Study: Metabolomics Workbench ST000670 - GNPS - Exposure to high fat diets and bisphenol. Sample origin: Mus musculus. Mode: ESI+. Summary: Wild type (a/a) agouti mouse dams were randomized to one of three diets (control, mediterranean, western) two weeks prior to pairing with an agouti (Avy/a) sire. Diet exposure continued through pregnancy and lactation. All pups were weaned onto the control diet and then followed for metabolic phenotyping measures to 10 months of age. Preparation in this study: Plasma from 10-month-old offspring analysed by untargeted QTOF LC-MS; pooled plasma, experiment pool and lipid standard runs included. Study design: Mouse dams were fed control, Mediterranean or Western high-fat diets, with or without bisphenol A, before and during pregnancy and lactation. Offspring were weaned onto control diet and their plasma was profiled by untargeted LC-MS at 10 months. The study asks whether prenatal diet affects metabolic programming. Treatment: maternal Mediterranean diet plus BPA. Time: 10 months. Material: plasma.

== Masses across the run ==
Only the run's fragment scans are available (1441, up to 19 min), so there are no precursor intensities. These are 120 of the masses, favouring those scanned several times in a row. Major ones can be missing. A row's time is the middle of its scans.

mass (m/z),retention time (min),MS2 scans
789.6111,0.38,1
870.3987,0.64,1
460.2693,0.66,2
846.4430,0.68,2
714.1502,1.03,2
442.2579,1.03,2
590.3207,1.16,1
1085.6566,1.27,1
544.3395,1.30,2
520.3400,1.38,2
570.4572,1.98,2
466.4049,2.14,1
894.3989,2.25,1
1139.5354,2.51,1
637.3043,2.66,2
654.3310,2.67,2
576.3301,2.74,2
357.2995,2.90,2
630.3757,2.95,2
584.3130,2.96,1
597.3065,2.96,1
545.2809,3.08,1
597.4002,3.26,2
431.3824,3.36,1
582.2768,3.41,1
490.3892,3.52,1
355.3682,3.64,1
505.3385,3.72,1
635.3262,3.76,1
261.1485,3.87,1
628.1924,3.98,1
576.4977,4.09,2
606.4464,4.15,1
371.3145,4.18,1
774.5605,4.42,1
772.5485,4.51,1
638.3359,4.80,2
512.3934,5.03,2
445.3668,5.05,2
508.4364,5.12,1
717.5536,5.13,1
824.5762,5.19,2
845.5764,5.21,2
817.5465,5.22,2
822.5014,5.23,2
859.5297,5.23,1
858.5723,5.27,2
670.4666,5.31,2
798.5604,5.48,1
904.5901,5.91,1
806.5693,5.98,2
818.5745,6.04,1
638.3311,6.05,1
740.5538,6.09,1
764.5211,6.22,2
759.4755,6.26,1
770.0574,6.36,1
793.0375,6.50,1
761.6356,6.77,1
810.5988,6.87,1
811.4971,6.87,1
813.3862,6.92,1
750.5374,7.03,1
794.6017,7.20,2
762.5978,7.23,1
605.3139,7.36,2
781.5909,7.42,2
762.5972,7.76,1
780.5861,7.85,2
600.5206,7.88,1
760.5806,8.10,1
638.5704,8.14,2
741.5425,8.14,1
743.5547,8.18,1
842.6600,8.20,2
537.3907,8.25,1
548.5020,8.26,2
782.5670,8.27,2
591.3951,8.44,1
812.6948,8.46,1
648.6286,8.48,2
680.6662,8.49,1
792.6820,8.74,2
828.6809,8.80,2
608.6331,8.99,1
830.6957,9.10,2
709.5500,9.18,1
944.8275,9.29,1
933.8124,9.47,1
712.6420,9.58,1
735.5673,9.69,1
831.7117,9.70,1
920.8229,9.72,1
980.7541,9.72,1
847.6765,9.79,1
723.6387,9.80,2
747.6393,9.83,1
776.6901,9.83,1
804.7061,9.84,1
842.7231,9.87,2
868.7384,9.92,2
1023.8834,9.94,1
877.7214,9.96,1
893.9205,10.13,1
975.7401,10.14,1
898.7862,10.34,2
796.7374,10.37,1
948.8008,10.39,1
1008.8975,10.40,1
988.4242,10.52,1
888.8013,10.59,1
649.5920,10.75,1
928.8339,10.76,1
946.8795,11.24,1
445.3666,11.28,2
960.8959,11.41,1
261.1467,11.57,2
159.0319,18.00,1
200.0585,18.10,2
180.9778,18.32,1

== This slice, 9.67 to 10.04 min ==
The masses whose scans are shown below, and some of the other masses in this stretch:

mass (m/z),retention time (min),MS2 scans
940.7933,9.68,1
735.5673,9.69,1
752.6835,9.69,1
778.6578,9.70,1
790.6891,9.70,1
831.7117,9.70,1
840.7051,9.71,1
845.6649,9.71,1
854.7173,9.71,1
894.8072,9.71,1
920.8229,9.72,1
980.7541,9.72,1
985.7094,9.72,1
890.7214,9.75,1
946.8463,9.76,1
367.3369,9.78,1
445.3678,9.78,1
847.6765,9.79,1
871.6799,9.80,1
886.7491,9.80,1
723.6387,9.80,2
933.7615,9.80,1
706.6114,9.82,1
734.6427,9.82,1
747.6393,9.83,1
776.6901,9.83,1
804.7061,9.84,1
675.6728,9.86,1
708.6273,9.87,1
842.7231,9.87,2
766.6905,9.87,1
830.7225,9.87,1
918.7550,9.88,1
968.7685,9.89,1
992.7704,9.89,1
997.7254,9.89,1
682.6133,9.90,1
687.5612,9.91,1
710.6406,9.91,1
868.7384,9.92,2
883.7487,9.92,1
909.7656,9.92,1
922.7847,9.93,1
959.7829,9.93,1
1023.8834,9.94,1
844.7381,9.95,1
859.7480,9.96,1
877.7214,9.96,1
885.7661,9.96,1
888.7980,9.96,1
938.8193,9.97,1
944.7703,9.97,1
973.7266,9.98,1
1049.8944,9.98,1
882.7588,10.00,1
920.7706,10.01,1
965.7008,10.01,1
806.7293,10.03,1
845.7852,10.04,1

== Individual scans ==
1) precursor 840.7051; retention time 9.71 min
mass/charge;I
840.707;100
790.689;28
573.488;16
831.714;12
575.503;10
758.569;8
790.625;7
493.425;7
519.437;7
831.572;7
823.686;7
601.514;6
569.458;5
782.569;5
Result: Ion formula C53H94NO6+; adduct and structure open.
Peak formulas, by exact mass: 840.707: C53H94NO6+ (precursor); 823.686: C53H91O6+ (loss of NH3); 790.689: C49H92NO6+ (loss of C4H2); 575.503: C37H67O4+; 573.488: C37H65O4+; 569.458: C37H61O4+; 493.425: C31H57O4+

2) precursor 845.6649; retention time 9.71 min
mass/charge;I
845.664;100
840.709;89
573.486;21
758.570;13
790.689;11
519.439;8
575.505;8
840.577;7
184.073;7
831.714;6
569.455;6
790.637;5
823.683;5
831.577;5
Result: Ion formula C53H90NaO6+; adduct and structure open. Another ion of the same compound would help confirm this.

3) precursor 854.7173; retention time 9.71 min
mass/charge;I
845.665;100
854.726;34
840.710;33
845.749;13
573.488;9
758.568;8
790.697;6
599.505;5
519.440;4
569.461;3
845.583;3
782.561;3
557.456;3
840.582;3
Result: Ion formula C54H96NO6+; adduct and structure open. A better scan would help confirm this. Much of the strong signal is not assigned to this ion.

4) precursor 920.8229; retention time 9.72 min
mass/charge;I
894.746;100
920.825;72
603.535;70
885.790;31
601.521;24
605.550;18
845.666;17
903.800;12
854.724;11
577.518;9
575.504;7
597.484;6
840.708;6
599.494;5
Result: Ion formula C57H110NO7+; adduct and structure open.

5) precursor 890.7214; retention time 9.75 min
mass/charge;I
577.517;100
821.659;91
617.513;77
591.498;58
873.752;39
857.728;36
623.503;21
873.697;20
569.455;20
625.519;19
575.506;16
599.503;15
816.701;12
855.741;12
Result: C57H96NO6+; most likely C57H92O6 as [M+NH4]+. No structure assigned.
Peak formulas, by exact mass: 873.697: C57H93O6+ (loss of NH3); 816.701: C55H92O4+•; 625.519: C41H69O4+; 623.503: C41H67O4+; 617.513: C39H69O5+; 599.503: C39H67O4+; 591.498: C37H67O5+; 577.517: C37H69O4+; 569.455: C37H61O4+

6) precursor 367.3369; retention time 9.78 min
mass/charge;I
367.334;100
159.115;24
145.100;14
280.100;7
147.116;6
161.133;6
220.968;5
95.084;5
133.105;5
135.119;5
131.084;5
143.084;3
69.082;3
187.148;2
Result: Best ion formula, uncertain: C27H43+. A better scan would help confirm this.

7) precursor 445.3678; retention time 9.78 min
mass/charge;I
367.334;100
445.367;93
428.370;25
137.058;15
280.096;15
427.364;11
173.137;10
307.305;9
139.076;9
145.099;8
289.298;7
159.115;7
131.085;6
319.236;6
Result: C29H49O3+; most likely C29H48O3 as [M+H]+. No structure assigned.
Peak formulas, by exact mass: 445.367: C29H49O3+ (precursor); 367.334: C27H43+ (loss of C2H6O3); 139.076: C8H11O2+; 131.085: C10H11+
Candidates for C29H48O3 [M+H]+, with the chance of each: CC(=O)OC1CCC2(C)C(=CC(O)C3C2CCC2(C)C(C(C)CCCC(C)C)CCC32)C1 (0.22); 19-Hydroxycholest-5-en-3-yl acetate, CC(=O)OC1CCC2(CO)C(=CCC3C2CCC2(C)C(C(C)CCCC(C)C)CCC32)C1 (0.06); CC(=O)OC1CC2=CCC3C4CCC(C(C)CCCC(C)C)C4(C)CCC3C2(C)C(O)C1 (0.04); CC(=O)OC1CC2=CCC3C(CCC4(C)C(C(C)CCCC(C)C)CCC34)C2(C)CC1O (0.03); other (0.65)

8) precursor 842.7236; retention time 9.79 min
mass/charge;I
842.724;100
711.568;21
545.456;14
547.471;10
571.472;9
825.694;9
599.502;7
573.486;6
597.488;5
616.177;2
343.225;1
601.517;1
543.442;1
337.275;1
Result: triacylglycerol; TG 50:5; C53H92O6; [M+NH4]+.
Peak formulas, by exact mass: 842.724: C53H96NO6+ (precursor); 825.694: C53H93O6+ (loss of NH3); 601.517: C39H69O4+; 599.502: C39H67O4+; 597.488: C39H65O4+; 573.486: C37H65O4+; 571.472: C37H63O4+; 547.471: C35H63O4+; 545.456: C35H61O4+; 543.442: C35H59O4+; 337.275: C21H37O3+

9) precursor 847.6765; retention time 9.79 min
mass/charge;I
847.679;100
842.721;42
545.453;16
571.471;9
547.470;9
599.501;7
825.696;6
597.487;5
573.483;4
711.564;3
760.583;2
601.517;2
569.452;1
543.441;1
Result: Appears at about the same time as scan 8, and together they fit one molecule, C53H92O6, as [M+NH4]+ there and [M+Na]+ here. That would make the ion C53H92NaO6+.
Peak formulas, by exact mass: 847.679: C53H92NaO6+ (precursor); 573.483: C35H66NaO4+; 545.453: C33H62NaO4+

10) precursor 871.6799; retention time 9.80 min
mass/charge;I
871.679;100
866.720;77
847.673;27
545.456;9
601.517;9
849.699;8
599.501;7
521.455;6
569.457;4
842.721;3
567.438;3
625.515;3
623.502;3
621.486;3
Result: Best ion formula, uncertain: C55H92NaO6+.

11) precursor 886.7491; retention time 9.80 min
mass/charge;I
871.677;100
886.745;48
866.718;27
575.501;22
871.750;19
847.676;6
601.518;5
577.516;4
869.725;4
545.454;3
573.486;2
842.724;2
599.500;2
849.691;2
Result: Ion formula C55H100NO7+; adduct and structure open. A better scan would help confirm this. Much of the strong signal is not assigned to this ion.

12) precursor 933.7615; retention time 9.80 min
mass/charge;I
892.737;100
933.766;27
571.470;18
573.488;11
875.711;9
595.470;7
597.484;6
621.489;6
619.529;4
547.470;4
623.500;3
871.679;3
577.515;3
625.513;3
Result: Best ion formula, uncertain: C59H101N2O6+. Another ion of the same compound would help confirm this.
Peak formulas, by exact mass: 933.766: C59H101N2O6+ (precursor); 892.737: C57H98NO6+ (loss of C2H3N); 875.711: C57H95O6+ (loss of C2H6N2); 621.489: C41H65O4+; 597.484: C34H65N2O6+

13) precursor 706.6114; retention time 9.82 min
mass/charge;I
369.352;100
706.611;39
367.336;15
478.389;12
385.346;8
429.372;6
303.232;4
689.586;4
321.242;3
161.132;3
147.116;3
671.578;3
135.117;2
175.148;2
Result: [M+NH4]+ of CE 20:4;O, C47H76O3.
Peak formulas, by exact mass: 706.611: C47H80NO3+ (precursor); 689.586: C47H77O3+ (loss of NH3); 429.372: C29H49O2+; 385.346: C27H45O+; 369.352: C27H45+; 367.336: C27H43+; 303.232: C20H31O2+

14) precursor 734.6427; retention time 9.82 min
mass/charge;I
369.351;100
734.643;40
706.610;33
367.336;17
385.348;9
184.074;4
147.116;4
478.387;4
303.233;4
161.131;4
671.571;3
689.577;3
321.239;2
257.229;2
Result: Best ion formula, uncertain: C49H84NO3+. Likely class: Steroids and steroid derivatives.
Peak formulas, by exact mass: 734.643: C49H84NO3+ (precursor); 706.610: C47H80NO3+ (loss of C2H4); 385.348: C27H45O+; 369.351: C27H45+; 367.336: C27H43+

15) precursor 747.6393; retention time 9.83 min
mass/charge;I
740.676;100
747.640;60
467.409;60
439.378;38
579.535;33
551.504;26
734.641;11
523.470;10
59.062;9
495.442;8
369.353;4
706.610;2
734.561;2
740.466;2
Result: Ion formula C49H83N2O3+; adduct and structure open. Another ion of the same compound would help confirm this.

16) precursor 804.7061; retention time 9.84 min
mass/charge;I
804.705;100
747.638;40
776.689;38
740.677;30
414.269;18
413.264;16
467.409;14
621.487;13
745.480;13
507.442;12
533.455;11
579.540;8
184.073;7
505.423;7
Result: Ion formula C50H94NO6+; adduct and structure open.
Peak formulas, by exact mass: 804.705: C50H94NO6+ (precursor); 776.689: C49H92O6+•; 747.638: C46H85NO6+•; 740.677: C45H90NO6+ (loss of C5H4); 533.455: C34H61O4+; 507.442: C32H59O4+; 505.423: C32H57O4+; 467.409: C29H55O4+

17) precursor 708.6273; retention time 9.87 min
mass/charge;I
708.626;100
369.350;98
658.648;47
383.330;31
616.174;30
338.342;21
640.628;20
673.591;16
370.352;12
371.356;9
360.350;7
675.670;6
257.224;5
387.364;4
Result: Best ion formula, uncertain: C47H82NO3+.
Peak formulas, by exact mass: 708.626: C47H82NO3+ (precursor); 673.591: C47H77O2+ (loss of H2O + NH3); 387.364: C27H47O+; 383.330: C27H43O+; 369.350: C27H45+; 360.350: C21H46NO3+; 338.342: C22H44NO+

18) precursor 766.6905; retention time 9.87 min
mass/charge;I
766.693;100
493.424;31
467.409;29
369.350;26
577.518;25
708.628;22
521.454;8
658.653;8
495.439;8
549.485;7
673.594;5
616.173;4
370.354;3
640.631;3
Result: Ion formula C47H92NO6+; adduct and structure open.
Peak formulas, by exact mass: 766.693: C47H92NO6+ (precursor); 658.653: C44H84NO2+ (loss of C3H8O4); 577.518: C37H69O4+ (loss of C10H23NO2); 549.485: C35H65O4+; 521.454: C33H61O4+; 495.439: C31H59O4+; 493.424: C31H57O4+; 467.409: C29H55O4+; 369.350: C27H45+

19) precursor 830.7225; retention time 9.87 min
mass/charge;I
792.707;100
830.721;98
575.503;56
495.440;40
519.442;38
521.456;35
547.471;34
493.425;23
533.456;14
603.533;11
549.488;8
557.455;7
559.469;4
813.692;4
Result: Ion formula C52H96NO6+; adduct and structure open. Likely class: Glycerolipids.
Peak formulas, by exact mass: 830.721: C52H96NO6+ (precursor); 792.707: C49H94NO6+ (loss of C3H2); 603.533: C39H71O4+; 575.503: C37H67O4+; 557.455: C36H61O4+; 549.488: C35H65O4+; 547.471: C35H63O4+; 533.456: C34H61O4+; 521.456: C33H61O4+; 519.442: C33H59O4+; 495.440: C31H59O4+; 493.425: C31H57O4+

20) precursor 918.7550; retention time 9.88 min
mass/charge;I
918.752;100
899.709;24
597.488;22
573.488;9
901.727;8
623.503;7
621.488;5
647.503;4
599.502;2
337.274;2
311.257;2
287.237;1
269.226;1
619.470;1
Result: Level 3: TG 56:9 | C59H96O6 | [M+NH4]+. Sum composition; the individual chains are not resolved.
Peak formulas, by exact mass: 918.752: C59H100NO6+ (precursor); 901.727: C59H97O6+ (loss of NH3); 647.503: C43H67O4+; 623.503: C41H67O4+; 621.488: C41H65O4+; 599.502: C39H67O4+; 597.488: C39H65O4+; 573.488: C37H65O4+; 337.274: C21H37O3+; 311.257: C19H35O3+; 287.237: C20H31O+; 269.226: C20H29+

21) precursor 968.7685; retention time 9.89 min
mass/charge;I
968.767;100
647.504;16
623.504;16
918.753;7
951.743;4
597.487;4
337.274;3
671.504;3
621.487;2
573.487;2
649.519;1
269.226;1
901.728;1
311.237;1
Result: Ion formula C63H102NO6+; adduct and structure open.
Peak formulas, by exact mass: 968.767: C63H102NO6+ (precursor); 951.743: C63H99O6+ (loss of NH3); 918.753: C59H100NO6+ (loss of C4H2); 901.728: C59H97O6+ (loss of C4H5N); 671.504: C45H67O4+; 649.519: C43H69O4+; 647.504: C43H67O4+; 623.504: C41H67O4+; 621.487: C41H65O4+; 597.487: C39H65O4+; 573.487: C37H65O4+; 337.274: C21H37O3+; 311.237: C22H31O+; 269.226: C20H29+

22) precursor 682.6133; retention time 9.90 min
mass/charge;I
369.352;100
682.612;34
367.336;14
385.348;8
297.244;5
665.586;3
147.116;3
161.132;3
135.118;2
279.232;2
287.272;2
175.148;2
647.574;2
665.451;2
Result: Ion formula C45H80NO3+; adduct and structure open.
Peak formulas, by exact mass: 682.612: C45H80NO3+ (precursor); 385.348: C27H45O+; 369.352: C27H45+; 367.336: C27H43+; 297.244: C18H33O3+

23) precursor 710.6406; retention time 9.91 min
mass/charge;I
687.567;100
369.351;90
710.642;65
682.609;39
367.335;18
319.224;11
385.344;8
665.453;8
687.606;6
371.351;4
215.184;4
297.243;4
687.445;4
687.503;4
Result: Best ion formula, uncertain: C47H84NO3+. A better scan would help confirm this.

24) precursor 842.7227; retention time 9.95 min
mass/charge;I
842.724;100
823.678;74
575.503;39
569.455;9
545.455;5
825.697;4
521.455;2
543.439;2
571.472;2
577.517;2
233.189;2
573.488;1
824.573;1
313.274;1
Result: [M+NH4]+ of TG 50:5, C53H92O6 (rule-based lipid annotation). Only the total of carbons and double bonds is known.
Peak formulas, by exact mass: 842.724: C53H96NO6+ (precursor); 825.697: C53H93O6+ (loss of NH3); 575.503: C37H67O4+; 569.455: C37H61O4+; 545.455: C35H61O4+

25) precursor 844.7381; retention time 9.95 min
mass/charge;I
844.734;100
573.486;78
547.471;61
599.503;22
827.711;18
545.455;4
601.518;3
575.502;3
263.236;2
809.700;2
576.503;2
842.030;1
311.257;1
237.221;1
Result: triacylglycerol; TG 50:4; C53H94O6; [M+NH4]+. Sum composition; the individual chains are not resolved.
Peak formulas, by exact mass: 844.734: C53H98NO6+ (precursor); 827.711: C53H95O6+ (loss of NH3); 599.503: C39H67O4+; 573.486: C37H65O4+; 547.471: C35H63O4+; 545.455: C35H61O4+

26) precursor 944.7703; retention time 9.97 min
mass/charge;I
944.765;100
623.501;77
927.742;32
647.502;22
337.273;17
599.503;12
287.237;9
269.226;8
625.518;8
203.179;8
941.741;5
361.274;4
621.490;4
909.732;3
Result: triacylglycerol; TG 58:10; C61H98O6; [M+NH4]+.
Peak formulas, by exact mass: 944.765: C61H102NO6+ (precursor); 927.742: C61H99O6+ (loss of NH3); 647.502: C43H67O4+; 625.518: C41H69O4+; 623.501: C41H67O4+; 621.490: C41H65O4+; 599.503: C39H67O4+; 361.274: C23H37O3+; 337.273: C21H37O3+; 287.237: C20H31O+; 269.226: C20H29+; 203.179: C15H23+

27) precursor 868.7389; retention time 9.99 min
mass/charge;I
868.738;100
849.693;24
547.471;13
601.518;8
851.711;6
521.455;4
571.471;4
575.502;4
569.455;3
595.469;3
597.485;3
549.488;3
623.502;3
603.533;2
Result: triacylglycerol; TG 52:6; C55H94O6; [M+NH4]+.
Peak formulas, by exact mass: 868.738: C55H98NO6+ (precursor); 851.711: C55H95O6+ (loss of NH3); 623.502: C41H67O4+; 603.533: C39H71O4+; 601.518: C39H69O4+; 597.485: C39H65O4+; 595.469: C39H63O4+; 575.502: C37H67O4+; 571.471: C37H63O4+; 569.455: C37H61O4+; 549.488: C35H65O4+; 547.471: C35H63O4+; 521.455: C33H61O4+

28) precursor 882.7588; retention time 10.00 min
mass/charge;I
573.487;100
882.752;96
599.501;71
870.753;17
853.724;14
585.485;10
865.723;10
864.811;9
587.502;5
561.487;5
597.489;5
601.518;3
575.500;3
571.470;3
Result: Level 3: TG 53:6 | C56H96O6 | [M+NH4]+.
Peak formulas, by exact mass: 882.752: C56H100NO6+ (precursor); 865.723: C56H97O6+ (loss of NH3); 853.724: C55H97O6+ (loss of CH3N); 599.501: C39H67O4+; 597.489: C39H65O4+; 587.502: C38H67O4+; 585.485: C38H65O4+; 573.487: C37H65O4+; 561.487: C36H65O4+

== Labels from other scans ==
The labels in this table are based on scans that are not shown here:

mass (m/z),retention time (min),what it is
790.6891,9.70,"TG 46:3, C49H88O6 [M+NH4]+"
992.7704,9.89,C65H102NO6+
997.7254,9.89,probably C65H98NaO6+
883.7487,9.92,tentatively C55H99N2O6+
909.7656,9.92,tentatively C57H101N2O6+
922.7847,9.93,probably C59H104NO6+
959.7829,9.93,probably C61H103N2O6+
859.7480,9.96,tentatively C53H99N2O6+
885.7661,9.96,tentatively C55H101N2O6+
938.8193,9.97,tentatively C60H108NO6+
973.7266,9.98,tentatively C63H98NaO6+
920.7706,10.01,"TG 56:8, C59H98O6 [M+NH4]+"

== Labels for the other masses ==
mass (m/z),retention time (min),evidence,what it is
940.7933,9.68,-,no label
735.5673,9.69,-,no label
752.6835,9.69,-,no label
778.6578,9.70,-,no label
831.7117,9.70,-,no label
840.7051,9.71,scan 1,C53H94NO6+
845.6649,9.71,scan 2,probably C53H90NaO6+
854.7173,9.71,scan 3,probably C54H96NO6+ (the spectrum may be mixed)
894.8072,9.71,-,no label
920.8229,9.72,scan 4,probably C57H110NO7+
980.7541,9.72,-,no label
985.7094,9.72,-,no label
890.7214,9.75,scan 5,probably C57H92O6 [M+NH4]+
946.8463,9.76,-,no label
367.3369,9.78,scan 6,tentatively C27H43+
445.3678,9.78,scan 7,probably C29H48O3 [M+H]+
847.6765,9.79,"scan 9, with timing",probably [M+Na]+ of the molecule that gives 842.7231 (TG 50:5)
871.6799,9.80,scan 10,tentatively C55H92NaO6+
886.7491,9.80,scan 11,probably C55H100NO7+ (the spectrum may be mixed)
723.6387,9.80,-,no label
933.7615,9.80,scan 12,tentatively C59H101N2O6+
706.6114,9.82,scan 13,"CE 20:4;O, C47H76O3 [M+NH4]+"
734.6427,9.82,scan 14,tentatively C49H84NO3+
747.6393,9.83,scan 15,probably C49H83N2O3+
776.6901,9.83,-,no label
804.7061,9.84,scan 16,C50H94NO6+
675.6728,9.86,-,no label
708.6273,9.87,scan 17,tentatively C47H82NO3+
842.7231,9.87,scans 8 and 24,"TG 50:5, C53H92O6 [M+NH4]+"
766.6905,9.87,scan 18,C47H92NO6+
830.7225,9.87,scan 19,C52H96NO6+
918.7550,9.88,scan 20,"TG 56:9, C59H96O6 [M+NH4]+"
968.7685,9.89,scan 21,C63H102NO6+
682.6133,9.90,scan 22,C45H80NO3+
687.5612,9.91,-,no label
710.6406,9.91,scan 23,tentatively C47H84NO3+
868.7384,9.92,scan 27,"TG 52:6, C55H94O6 [M+NH4]+"
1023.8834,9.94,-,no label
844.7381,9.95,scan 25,"TG 50:4, C53H94O6 [M+NH4]+"
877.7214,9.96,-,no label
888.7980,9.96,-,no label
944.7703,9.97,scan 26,"TG 58:10, C61H98O6 [M+NH4]+"
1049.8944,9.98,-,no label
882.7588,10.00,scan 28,"TG 53:6, C56H96O6 [M+NH4]+"
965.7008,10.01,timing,probably [M+K]+ of the molecule that gives 944.7703 (TG 58:10)
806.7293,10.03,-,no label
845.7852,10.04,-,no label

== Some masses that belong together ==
- At 9.87 min, 2 masses probably come from one molecule, TG 50:5 (C53H92O6): 842.7231 [M+NH4]+ and 847.6765 [M+Na]+.
- At 9.97 min, 2 masses probably come from one molecule, TG 58:10 (C61H98O6): 944.7703 [M+NH4]+ and 965.7008 [M+K]+.